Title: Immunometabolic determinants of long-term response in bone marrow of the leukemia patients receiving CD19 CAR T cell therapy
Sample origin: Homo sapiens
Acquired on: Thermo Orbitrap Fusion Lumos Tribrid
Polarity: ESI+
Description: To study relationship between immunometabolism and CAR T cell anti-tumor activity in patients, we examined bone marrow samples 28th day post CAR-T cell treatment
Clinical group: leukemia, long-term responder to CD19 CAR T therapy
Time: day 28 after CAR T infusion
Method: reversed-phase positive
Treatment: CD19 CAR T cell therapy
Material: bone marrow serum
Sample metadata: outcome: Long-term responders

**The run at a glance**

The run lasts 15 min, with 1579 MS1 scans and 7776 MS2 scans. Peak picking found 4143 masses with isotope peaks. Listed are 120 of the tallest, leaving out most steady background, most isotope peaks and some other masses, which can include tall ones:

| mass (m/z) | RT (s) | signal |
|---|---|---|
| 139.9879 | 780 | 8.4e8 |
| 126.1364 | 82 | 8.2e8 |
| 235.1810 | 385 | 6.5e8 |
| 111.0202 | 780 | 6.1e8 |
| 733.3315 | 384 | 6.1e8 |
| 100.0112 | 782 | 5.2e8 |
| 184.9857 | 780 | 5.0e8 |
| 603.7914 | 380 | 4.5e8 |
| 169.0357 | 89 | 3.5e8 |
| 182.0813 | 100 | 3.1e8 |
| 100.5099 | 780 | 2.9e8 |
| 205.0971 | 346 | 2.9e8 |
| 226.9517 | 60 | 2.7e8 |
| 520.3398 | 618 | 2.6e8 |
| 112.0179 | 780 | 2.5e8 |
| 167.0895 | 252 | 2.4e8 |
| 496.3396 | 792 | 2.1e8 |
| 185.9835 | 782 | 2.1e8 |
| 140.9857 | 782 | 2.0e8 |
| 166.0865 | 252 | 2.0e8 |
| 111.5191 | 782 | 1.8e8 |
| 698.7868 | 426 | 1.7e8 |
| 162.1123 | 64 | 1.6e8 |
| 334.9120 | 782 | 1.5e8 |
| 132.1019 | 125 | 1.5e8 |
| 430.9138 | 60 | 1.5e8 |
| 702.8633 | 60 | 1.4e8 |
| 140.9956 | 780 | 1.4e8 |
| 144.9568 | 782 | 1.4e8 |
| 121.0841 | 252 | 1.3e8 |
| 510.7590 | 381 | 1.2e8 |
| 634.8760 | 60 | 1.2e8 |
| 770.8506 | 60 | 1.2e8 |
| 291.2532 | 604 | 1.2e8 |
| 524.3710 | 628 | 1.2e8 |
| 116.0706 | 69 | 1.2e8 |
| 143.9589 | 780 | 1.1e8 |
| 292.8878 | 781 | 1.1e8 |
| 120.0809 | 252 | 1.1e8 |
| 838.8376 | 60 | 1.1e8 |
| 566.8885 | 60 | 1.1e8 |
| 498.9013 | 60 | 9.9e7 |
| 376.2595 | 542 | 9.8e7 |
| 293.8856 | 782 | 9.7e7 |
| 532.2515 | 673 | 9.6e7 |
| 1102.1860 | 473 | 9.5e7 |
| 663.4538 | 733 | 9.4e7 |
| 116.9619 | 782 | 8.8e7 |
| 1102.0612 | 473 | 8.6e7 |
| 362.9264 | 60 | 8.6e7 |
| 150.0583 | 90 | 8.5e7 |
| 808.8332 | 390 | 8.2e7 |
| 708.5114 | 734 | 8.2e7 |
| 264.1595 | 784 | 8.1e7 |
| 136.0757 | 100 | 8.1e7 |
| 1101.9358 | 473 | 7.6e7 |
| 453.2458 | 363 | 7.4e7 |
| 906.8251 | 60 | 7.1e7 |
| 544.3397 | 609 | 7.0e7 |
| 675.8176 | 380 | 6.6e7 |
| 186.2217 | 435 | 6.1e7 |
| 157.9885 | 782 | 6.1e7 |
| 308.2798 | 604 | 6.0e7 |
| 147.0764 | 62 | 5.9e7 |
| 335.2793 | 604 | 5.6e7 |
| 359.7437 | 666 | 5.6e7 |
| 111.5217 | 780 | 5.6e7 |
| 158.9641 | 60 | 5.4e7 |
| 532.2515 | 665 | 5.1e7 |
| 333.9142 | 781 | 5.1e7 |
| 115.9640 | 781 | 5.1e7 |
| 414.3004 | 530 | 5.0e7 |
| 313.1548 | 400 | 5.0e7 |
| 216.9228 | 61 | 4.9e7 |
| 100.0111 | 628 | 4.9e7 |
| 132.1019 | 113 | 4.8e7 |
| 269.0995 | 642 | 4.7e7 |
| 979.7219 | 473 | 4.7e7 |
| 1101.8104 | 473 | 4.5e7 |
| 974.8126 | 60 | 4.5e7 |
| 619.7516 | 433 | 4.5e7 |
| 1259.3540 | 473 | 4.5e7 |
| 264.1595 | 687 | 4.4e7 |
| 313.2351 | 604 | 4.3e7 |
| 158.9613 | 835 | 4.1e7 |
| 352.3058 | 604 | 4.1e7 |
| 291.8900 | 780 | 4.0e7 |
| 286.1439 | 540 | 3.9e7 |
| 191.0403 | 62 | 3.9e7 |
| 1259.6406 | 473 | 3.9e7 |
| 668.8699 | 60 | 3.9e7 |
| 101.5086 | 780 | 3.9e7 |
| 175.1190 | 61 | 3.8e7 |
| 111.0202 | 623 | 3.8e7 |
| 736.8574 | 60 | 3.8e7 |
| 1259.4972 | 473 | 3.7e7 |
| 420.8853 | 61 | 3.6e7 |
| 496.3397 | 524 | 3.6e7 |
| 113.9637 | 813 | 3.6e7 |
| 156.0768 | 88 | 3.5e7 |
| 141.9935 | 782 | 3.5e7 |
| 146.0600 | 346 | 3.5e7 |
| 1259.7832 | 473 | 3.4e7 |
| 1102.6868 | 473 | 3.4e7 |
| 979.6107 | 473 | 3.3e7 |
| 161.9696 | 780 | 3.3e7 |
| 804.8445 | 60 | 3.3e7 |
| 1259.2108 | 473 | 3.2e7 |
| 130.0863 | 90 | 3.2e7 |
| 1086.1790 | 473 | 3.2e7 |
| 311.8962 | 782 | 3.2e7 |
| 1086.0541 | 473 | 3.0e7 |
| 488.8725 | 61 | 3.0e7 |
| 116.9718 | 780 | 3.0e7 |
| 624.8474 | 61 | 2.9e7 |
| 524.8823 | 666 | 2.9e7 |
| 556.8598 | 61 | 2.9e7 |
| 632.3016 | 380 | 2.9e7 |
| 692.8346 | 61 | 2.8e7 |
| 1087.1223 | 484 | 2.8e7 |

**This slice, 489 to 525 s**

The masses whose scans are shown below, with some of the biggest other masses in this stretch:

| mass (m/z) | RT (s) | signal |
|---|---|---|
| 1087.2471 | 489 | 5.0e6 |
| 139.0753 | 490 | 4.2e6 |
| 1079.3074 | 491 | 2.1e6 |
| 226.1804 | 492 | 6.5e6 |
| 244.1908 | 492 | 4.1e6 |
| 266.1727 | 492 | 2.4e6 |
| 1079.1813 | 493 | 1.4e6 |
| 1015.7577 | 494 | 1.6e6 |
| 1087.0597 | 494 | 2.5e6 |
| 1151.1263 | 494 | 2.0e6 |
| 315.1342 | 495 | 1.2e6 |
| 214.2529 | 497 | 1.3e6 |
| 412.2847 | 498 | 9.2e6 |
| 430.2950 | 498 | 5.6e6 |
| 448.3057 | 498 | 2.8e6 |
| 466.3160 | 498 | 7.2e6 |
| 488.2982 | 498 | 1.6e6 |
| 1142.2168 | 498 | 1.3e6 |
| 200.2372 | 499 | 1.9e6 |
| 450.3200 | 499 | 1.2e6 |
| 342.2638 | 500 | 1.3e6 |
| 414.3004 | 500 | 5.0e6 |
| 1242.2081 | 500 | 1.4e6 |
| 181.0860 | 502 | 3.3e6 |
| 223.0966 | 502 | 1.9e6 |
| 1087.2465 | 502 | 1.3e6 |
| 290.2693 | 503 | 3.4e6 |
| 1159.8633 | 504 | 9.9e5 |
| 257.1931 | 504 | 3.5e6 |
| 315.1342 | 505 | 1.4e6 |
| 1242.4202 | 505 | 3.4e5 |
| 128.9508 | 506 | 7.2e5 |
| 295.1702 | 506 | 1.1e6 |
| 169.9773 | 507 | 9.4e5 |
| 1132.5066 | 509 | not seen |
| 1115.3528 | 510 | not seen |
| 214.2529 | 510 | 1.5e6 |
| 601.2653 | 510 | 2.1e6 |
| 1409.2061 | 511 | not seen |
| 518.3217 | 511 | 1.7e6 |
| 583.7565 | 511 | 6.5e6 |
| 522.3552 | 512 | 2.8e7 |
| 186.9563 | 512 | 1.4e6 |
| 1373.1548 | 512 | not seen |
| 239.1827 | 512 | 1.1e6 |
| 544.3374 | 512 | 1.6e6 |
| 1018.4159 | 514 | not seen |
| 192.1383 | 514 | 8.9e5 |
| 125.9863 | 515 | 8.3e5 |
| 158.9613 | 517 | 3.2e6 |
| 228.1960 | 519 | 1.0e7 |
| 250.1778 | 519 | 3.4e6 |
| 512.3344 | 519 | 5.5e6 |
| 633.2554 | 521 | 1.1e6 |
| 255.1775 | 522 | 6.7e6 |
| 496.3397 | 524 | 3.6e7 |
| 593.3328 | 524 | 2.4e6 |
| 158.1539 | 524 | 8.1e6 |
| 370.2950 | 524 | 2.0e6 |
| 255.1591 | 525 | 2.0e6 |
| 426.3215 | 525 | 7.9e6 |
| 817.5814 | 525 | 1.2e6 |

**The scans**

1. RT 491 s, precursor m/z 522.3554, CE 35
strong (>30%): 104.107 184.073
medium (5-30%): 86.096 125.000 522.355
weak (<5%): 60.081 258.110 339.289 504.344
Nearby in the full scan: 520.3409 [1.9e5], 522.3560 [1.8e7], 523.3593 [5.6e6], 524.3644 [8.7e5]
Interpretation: Assigned ions: 184.073 C5H15NO4P+, 125.000 C2H6O4P+, 104.107 C5H14NO+, 86.096 C5H12N+. LPC 18:1, C26H52NO7P, [M+H]+; lysophosphatidylcholine by its class-specific fragments.

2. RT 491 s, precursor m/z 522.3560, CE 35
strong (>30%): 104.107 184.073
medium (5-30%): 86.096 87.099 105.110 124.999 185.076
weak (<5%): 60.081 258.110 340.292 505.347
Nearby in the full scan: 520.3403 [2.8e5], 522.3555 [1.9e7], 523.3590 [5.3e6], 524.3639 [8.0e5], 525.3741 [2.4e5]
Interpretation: Fragments are those of a lysophosphatidylcholine. Mass fits LPC 18:1, C26H52NO7P, as [M+H]+.

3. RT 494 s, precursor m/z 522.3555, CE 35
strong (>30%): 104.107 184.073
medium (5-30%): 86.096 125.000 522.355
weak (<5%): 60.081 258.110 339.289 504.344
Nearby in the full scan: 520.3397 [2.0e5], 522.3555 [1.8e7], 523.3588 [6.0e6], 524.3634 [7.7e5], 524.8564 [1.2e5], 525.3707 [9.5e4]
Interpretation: Fragment formulas: 184.073 C5H15NO4P+, 104.107 C5H14NO+. LPC 18:1, C26H52NO7P, [M+H]+; lysophosphatidylcholine by its class-specific fragments. The chain is known only by its carbons and double bonds.

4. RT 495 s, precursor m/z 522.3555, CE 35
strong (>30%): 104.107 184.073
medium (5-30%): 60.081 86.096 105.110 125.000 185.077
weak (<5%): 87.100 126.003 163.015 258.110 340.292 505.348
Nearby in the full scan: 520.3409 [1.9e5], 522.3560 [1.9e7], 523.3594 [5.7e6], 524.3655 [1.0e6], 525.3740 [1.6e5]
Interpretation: Lipid: LPC 18:1 (C26H52NO7P, [M+H]+).

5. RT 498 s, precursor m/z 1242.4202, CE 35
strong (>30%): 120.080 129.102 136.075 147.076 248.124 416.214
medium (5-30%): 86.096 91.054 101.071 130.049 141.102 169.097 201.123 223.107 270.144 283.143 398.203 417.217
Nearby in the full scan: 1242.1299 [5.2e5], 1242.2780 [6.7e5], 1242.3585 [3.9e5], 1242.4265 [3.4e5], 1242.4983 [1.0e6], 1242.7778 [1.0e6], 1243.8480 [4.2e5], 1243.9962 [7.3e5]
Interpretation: Low-mass fragments fit 147.076 C5H11N2O3+, 136.075 C8H10NO+, 130.049 C5H8NO3+, 129.102 C6H13N2O+, 120.080 C8H10N+. Commonly read as 136.075 (tyrosine immonium), 120.080 (phenylalanine immonium), though other structures fit. Formula: undetermined. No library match. The spectrum may be mixed.

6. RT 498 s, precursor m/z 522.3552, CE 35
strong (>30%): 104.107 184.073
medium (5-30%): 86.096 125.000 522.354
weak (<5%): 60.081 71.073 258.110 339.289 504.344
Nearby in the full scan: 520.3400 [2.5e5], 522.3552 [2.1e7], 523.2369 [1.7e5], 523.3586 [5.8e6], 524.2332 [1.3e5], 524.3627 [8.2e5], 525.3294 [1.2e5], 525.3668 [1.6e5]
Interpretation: Fragments are those of a lysophosphatidylcholine. Mass fits LPC 18:1, C26H52NO7P, as [M+H]+.

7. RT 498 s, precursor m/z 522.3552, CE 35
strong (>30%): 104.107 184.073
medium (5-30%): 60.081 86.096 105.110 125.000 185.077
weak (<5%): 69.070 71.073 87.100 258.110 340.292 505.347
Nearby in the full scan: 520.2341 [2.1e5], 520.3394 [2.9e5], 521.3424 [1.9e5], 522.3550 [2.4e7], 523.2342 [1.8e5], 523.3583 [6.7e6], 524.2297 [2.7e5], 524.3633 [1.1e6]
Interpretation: Fragments: 184.073 C5H15NO4P+, 125.000 C2H6O4P+, 104.107 C5H14NO+, 86.096 C5H12N+, 60.081 C3H10N+. [M+H]+ of LPC 18:1, C26H52NO7P (rule-based lipid annotation).

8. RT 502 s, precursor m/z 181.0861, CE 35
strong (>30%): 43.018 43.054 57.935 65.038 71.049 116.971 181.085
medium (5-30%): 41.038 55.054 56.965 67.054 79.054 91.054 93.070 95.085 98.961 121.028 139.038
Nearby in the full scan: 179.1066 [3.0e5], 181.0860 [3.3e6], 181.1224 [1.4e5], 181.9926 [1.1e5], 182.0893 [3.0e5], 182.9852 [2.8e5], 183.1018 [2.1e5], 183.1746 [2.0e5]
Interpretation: Mass differences fit C3H6 to 139.038, C3H2O3 to 95.085. The ion is C10H13O3+.

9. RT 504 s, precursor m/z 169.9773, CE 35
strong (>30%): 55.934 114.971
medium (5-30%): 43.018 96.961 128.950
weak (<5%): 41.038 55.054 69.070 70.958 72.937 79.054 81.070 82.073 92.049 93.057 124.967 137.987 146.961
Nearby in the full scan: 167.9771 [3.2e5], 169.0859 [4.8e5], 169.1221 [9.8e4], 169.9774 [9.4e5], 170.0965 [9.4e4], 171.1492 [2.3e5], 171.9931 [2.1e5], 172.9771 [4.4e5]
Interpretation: Likely inorganic or metal-containing ion.

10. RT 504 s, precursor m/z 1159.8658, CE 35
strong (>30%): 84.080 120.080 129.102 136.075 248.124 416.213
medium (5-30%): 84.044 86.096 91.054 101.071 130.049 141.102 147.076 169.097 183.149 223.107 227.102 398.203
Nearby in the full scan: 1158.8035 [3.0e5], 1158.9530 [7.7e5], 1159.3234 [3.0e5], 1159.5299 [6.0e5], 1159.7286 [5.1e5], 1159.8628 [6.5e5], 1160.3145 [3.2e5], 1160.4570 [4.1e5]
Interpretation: Low-mass fragments fit 136.075 C8H10NO+, 129.102 C6H13N2O+, 120.080 C8H10N+, 84.080 C5H10N+, 84.044 C4H6NO+. Commonly read as 136.075 (tyrosine immonium), 120.080 (phenylalanine immonium), 84.080 (lysine or pipecolate immonium), though other structures fit. Formula: undetermined. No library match. The spectrum may be mixed.

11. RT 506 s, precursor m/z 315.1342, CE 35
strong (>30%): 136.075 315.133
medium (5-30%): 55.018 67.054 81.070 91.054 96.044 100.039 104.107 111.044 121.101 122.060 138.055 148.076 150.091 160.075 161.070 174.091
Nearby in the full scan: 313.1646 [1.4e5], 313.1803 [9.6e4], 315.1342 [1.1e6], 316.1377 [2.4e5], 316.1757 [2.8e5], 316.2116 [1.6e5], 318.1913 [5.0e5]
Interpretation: Ion formula probably C17H19N2O4+. This scan alone may not settle the call.

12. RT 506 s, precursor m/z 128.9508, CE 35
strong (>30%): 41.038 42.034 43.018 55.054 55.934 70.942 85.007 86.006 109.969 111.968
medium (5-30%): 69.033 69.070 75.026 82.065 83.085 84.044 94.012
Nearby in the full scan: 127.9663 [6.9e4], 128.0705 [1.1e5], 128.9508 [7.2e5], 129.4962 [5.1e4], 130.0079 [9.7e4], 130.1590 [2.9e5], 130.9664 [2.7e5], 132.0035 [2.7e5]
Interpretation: Ion formula probably C2H3Cl2O2+. This spectrum alone may not be enough to confirm it. Much of the strong signal is not assigned to this ion.

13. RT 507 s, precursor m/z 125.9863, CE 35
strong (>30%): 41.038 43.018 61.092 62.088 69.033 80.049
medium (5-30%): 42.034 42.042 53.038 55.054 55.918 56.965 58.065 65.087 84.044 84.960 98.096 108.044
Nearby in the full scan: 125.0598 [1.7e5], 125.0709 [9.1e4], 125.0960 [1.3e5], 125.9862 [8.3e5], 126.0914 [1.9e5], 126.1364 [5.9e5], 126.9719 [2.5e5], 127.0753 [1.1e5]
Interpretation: Formula: undetermined. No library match. The spectrum may be mixed.

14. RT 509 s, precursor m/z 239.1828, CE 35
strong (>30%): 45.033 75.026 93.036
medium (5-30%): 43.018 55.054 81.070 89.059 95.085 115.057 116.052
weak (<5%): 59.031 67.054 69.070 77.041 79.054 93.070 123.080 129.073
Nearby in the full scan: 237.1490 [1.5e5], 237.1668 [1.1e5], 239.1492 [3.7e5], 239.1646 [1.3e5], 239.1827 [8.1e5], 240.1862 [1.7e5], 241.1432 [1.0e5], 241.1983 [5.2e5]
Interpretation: Low-mass fragments fit 95.085 C7H11+, 81.070 C6H9+, 55.054 C4H7+. Formula: undetermined. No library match.

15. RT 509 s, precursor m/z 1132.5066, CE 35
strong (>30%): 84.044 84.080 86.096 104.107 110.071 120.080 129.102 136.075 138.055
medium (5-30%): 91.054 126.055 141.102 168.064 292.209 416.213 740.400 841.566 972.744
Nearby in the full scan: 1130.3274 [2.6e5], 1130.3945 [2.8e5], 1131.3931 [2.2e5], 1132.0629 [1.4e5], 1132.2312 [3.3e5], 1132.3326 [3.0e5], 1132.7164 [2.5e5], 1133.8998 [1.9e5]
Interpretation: Low-mass fragments fit 138.055 C7H8NO2+, 129.102 C6H13N2O+, 120.080 C8H10N+, 84.080 C5H10N+, 84.044 C4H6NO+. Commonly read as 120.080 (phenylalanine immonium), 84.080 (lysine or pipecolate immonium), 84.044 (glutamate or glutamine fragment), though other structures fit. Formula: undetermined. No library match.

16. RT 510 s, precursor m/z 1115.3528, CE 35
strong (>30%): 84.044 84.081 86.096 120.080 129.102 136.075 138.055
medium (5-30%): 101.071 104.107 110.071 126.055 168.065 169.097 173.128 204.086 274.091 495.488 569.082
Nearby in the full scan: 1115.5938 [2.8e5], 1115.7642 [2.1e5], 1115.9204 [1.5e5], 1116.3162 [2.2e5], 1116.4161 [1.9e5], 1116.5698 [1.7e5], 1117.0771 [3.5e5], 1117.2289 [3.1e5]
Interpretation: Low-mass fragments fit 138.055 C7H8NO2+, 129.102 C6H13N2O+, 120.080 C8H10N+, 84.081 C5H10N+, 84.044 C4H6NO+. Commonly read as 120.080 (phenylalanine immonium), 84.081 (lysine or pipecolate immonium), 84.044 (glutamate or glutamine fragment), though other structures fit. Formula: undetermined. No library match.

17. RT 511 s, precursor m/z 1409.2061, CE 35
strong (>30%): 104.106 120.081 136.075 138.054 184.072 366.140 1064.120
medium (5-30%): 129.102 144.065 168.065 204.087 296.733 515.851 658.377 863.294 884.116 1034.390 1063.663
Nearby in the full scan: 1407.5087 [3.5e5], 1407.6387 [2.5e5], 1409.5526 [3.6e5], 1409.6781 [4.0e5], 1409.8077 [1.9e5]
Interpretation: Low-mass fragments fit 168.065 C8H10NO3+, 138.054 C7H8NO2+, 136.075 C8H10NO+, 120.081 C8H10N+, 104.106 C5H14NO+. Commonly read as 136.075 (tyrosine immonium), 120.081 (phenylalanine immonium), 104.106 (choline), though other structures fit. Formula: undetermined. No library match.

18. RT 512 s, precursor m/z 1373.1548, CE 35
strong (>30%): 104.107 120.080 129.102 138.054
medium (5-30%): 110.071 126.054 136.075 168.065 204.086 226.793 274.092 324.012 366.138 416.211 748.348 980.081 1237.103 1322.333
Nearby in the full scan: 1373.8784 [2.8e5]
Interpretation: Low-mass fragments fit 138.054 C7H8NO2+, 129.102 C6H13N2O+, 126.054 C6H8NO2+, 120.080 C8H10N+, 104.107 C5H14NO+. Commonly read as 120.080 (phenylalanine immonium), 104.107 (choline), though other structures fit. Formula: undetermined. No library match.

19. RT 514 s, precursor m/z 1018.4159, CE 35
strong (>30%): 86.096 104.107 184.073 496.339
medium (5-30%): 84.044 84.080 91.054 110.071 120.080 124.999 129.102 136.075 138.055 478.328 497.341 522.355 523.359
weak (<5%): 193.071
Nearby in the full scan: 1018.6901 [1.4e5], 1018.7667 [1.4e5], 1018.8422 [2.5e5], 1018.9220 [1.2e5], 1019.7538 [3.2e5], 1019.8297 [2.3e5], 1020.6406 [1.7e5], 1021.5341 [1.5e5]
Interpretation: Low-mass fragments fit 129.102 C6H13N2O+, 120.080 C8H10N+, 104.107 C5H14NO+, 86.096 C5H12N+, 84.080 C5H10N+. Commonly read as 120.080 (phenylalanine immonium), 104.107 (choline), 84.080 (lysine or pipecolate immonium), though other structures fit. Formula: undetermined. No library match.

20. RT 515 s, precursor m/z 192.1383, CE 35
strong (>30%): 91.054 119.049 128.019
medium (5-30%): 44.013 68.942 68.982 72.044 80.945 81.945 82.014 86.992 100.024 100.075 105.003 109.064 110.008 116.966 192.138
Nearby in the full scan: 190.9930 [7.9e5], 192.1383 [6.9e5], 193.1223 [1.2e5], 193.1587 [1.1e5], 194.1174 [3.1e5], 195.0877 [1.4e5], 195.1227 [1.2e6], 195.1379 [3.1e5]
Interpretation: Likely DEET, CCN(CC)C(=O)c1cccc(C)c1 (C12H17NO, [M+H]+). Likely class: Benzene and substituted derivatives.
Ranked candidates for C12H17NO [M+H]+: DEET, CCN(CC)C(=O)c1cccc(C)c1 (0.89); N,N-diethyl-4-methylbenzamide, CCN(CC)C(=O)c1ccc(C)cc1 (0.03); none of these (0.08)

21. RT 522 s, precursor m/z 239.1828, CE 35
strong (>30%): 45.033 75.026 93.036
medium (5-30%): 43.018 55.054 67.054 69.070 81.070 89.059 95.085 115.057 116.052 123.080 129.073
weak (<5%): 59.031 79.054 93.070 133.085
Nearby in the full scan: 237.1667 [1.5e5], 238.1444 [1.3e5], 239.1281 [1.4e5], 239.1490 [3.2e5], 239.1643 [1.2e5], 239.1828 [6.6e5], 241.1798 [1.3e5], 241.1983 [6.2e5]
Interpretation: Low-mass fragments fit 95.085 C7H11+, 81.070 C6H9+, 69.070 C5H9+, 67.054 C5H7+, 55.054 C4H7+. Formula: undetermined. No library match.

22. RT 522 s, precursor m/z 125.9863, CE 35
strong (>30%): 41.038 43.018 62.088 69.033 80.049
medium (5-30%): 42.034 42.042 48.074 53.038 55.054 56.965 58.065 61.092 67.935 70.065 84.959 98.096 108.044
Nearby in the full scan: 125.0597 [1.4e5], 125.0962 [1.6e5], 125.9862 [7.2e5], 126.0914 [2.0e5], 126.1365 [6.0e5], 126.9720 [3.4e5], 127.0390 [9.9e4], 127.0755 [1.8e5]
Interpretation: Formula: undetermined. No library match. The spectrum may be mixed.

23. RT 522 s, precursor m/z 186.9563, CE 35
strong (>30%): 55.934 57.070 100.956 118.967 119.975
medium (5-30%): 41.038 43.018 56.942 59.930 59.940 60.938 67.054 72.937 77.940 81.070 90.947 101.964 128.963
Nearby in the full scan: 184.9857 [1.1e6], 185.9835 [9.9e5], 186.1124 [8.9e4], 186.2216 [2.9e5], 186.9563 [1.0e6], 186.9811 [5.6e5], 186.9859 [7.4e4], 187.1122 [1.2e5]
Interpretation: Likely inorganic or metal-containing ion.

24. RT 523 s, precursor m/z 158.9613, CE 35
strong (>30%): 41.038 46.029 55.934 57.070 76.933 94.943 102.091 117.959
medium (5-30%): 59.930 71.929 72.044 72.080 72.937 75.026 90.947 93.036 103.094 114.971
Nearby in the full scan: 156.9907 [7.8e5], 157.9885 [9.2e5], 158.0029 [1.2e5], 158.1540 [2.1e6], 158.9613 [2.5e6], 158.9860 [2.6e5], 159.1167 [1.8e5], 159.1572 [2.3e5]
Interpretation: Likely salt cluster ion. This scan alone may not settle the call.

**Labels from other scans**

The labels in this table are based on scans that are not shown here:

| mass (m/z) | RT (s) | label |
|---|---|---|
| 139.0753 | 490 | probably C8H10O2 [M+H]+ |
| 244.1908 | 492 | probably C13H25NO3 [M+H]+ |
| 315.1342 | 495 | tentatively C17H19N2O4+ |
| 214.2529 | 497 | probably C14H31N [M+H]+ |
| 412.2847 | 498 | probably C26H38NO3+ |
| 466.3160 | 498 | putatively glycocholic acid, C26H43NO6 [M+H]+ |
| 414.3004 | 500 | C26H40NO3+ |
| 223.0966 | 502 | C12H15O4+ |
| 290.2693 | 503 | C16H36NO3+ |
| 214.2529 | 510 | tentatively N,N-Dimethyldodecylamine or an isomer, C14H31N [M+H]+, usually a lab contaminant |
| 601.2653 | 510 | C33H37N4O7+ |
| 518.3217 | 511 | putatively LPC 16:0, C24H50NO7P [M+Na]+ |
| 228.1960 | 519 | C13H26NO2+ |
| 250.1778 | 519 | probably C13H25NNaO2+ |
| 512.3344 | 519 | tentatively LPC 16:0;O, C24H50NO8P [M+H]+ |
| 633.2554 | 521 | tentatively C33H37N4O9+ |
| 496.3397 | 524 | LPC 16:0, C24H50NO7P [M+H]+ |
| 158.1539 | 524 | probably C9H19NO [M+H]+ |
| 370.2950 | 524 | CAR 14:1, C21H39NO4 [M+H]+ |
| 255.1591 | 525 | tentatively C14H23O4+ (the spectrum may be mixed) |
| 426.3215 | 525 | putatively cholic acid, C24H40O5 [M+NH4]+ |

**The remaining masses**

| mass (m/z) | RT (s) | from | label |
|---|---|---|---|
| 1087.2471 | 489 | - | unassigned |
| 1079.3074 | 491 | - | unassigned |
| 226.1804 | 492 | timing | probably [M+H-H2O]+ of the molecule that gives 244.1908 (C13H25NO3) |
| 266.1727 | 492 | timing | probably [M+Na]+ of the molecule that gives 244.1908 (C13H25NO3) |
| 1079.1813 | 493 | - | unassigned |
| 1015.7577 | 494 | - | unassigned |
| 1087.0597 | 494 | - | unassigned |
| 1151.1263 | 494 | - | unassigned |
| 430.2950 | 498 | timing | probably [M+H-2H2O]+ of the molecule that gives 466.3160 (putatively glycocholic acid) |
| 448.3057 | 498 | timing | probably [M+H-H2O]+ of the molecule that gives 466.3160 (putatively glycocholic acid) |
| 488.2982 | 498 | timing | probably [M+Na]+ of the molecule that gives 466.3160 (putatively glycocholic acid) |
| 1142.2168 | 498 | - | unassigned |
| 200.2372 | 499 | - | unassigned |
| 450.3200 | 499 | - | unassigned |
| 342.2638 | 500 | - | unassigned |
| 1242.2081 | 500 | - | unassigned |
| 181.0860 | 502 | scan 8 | C10H13O3+ |
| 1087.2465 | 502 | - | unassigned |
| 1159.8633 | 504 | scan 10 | unassigned |
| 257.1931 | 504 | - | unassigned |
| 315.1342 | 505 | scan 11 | tentatively C17H19N2O4+ |
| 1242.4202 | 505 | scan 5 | unassigned |
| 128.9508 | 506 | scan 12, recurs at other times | tentatively C2H3Cl2O2+ (the spectrum may be mixed) (perhaps background, or a peak's tail) |
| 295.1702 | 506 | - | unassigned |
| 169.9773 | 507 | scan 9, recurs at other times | probably an inorganic or metal-containing ion (perhaps background, or a peak's tail) |
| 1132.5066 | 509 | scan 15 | unassigned |
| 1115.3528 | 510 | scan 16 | unassigned |
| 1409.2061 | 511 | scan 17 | unassigned |
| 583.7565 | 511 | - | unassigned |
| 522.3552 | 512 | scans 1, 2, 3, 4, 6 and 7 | LPC 18:1, C26H52NO7P [M+H]+ |
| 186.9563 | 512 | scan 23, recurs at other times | probably an inorganic or metal-containing ion (perhaps background, or a peak's tail) |
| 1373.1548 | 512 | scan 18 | unassigned |
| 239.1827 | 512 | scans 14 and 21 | unassigned |
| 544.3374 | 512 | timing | probably [M+Na]+ of the molecule that gives 522.3552 (LPC 18:1) |
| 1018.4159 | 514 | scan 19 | unassigned |
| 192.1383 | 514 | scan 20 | likely DEET, C12H17NO [M+H]+ |
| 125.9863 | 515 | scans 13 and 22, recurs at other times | unassigned (perhaps background, or a peak's tail) |
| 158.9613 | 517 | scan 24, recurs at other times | probably a salt cluster ion (perhaps background, or a peak's tail) |
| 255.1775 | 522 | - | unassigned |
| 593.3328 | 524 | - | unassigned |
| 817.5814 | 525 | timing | probably [2M+H]+ of the molecule that gives 426.3215 (putatively cholic acid) |

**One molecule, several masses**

- At 492 s, 3 masses probably come from one molecule, C13H25NO3: 244.1908 [M+H]+, 266.1727 [M+Na]+ and 226.1804 [M+H-H2O]+.
- At 498 s, 4 masses probably come from one molecule, putatively glycocholic acid (C26H43NO6): 466.3160 [M+H]+, 488.2982 [M+Na]+, 448.3057 [M+H-H2O]+ and 430.2950 [M+H-2H2O]+.
- At 512 s, 2 masses probably come from one molecule, LPC 18:1 (C26H52NO7P): 522.3552 [M+H]+ and 544.3374 [M+Na]+.
- At 525 s, 2 masses probably come from one molecule, putatively cholic acid (C24H40O5): 426.3215 [M+NH4]+ and 817.5814 [2M+H]+.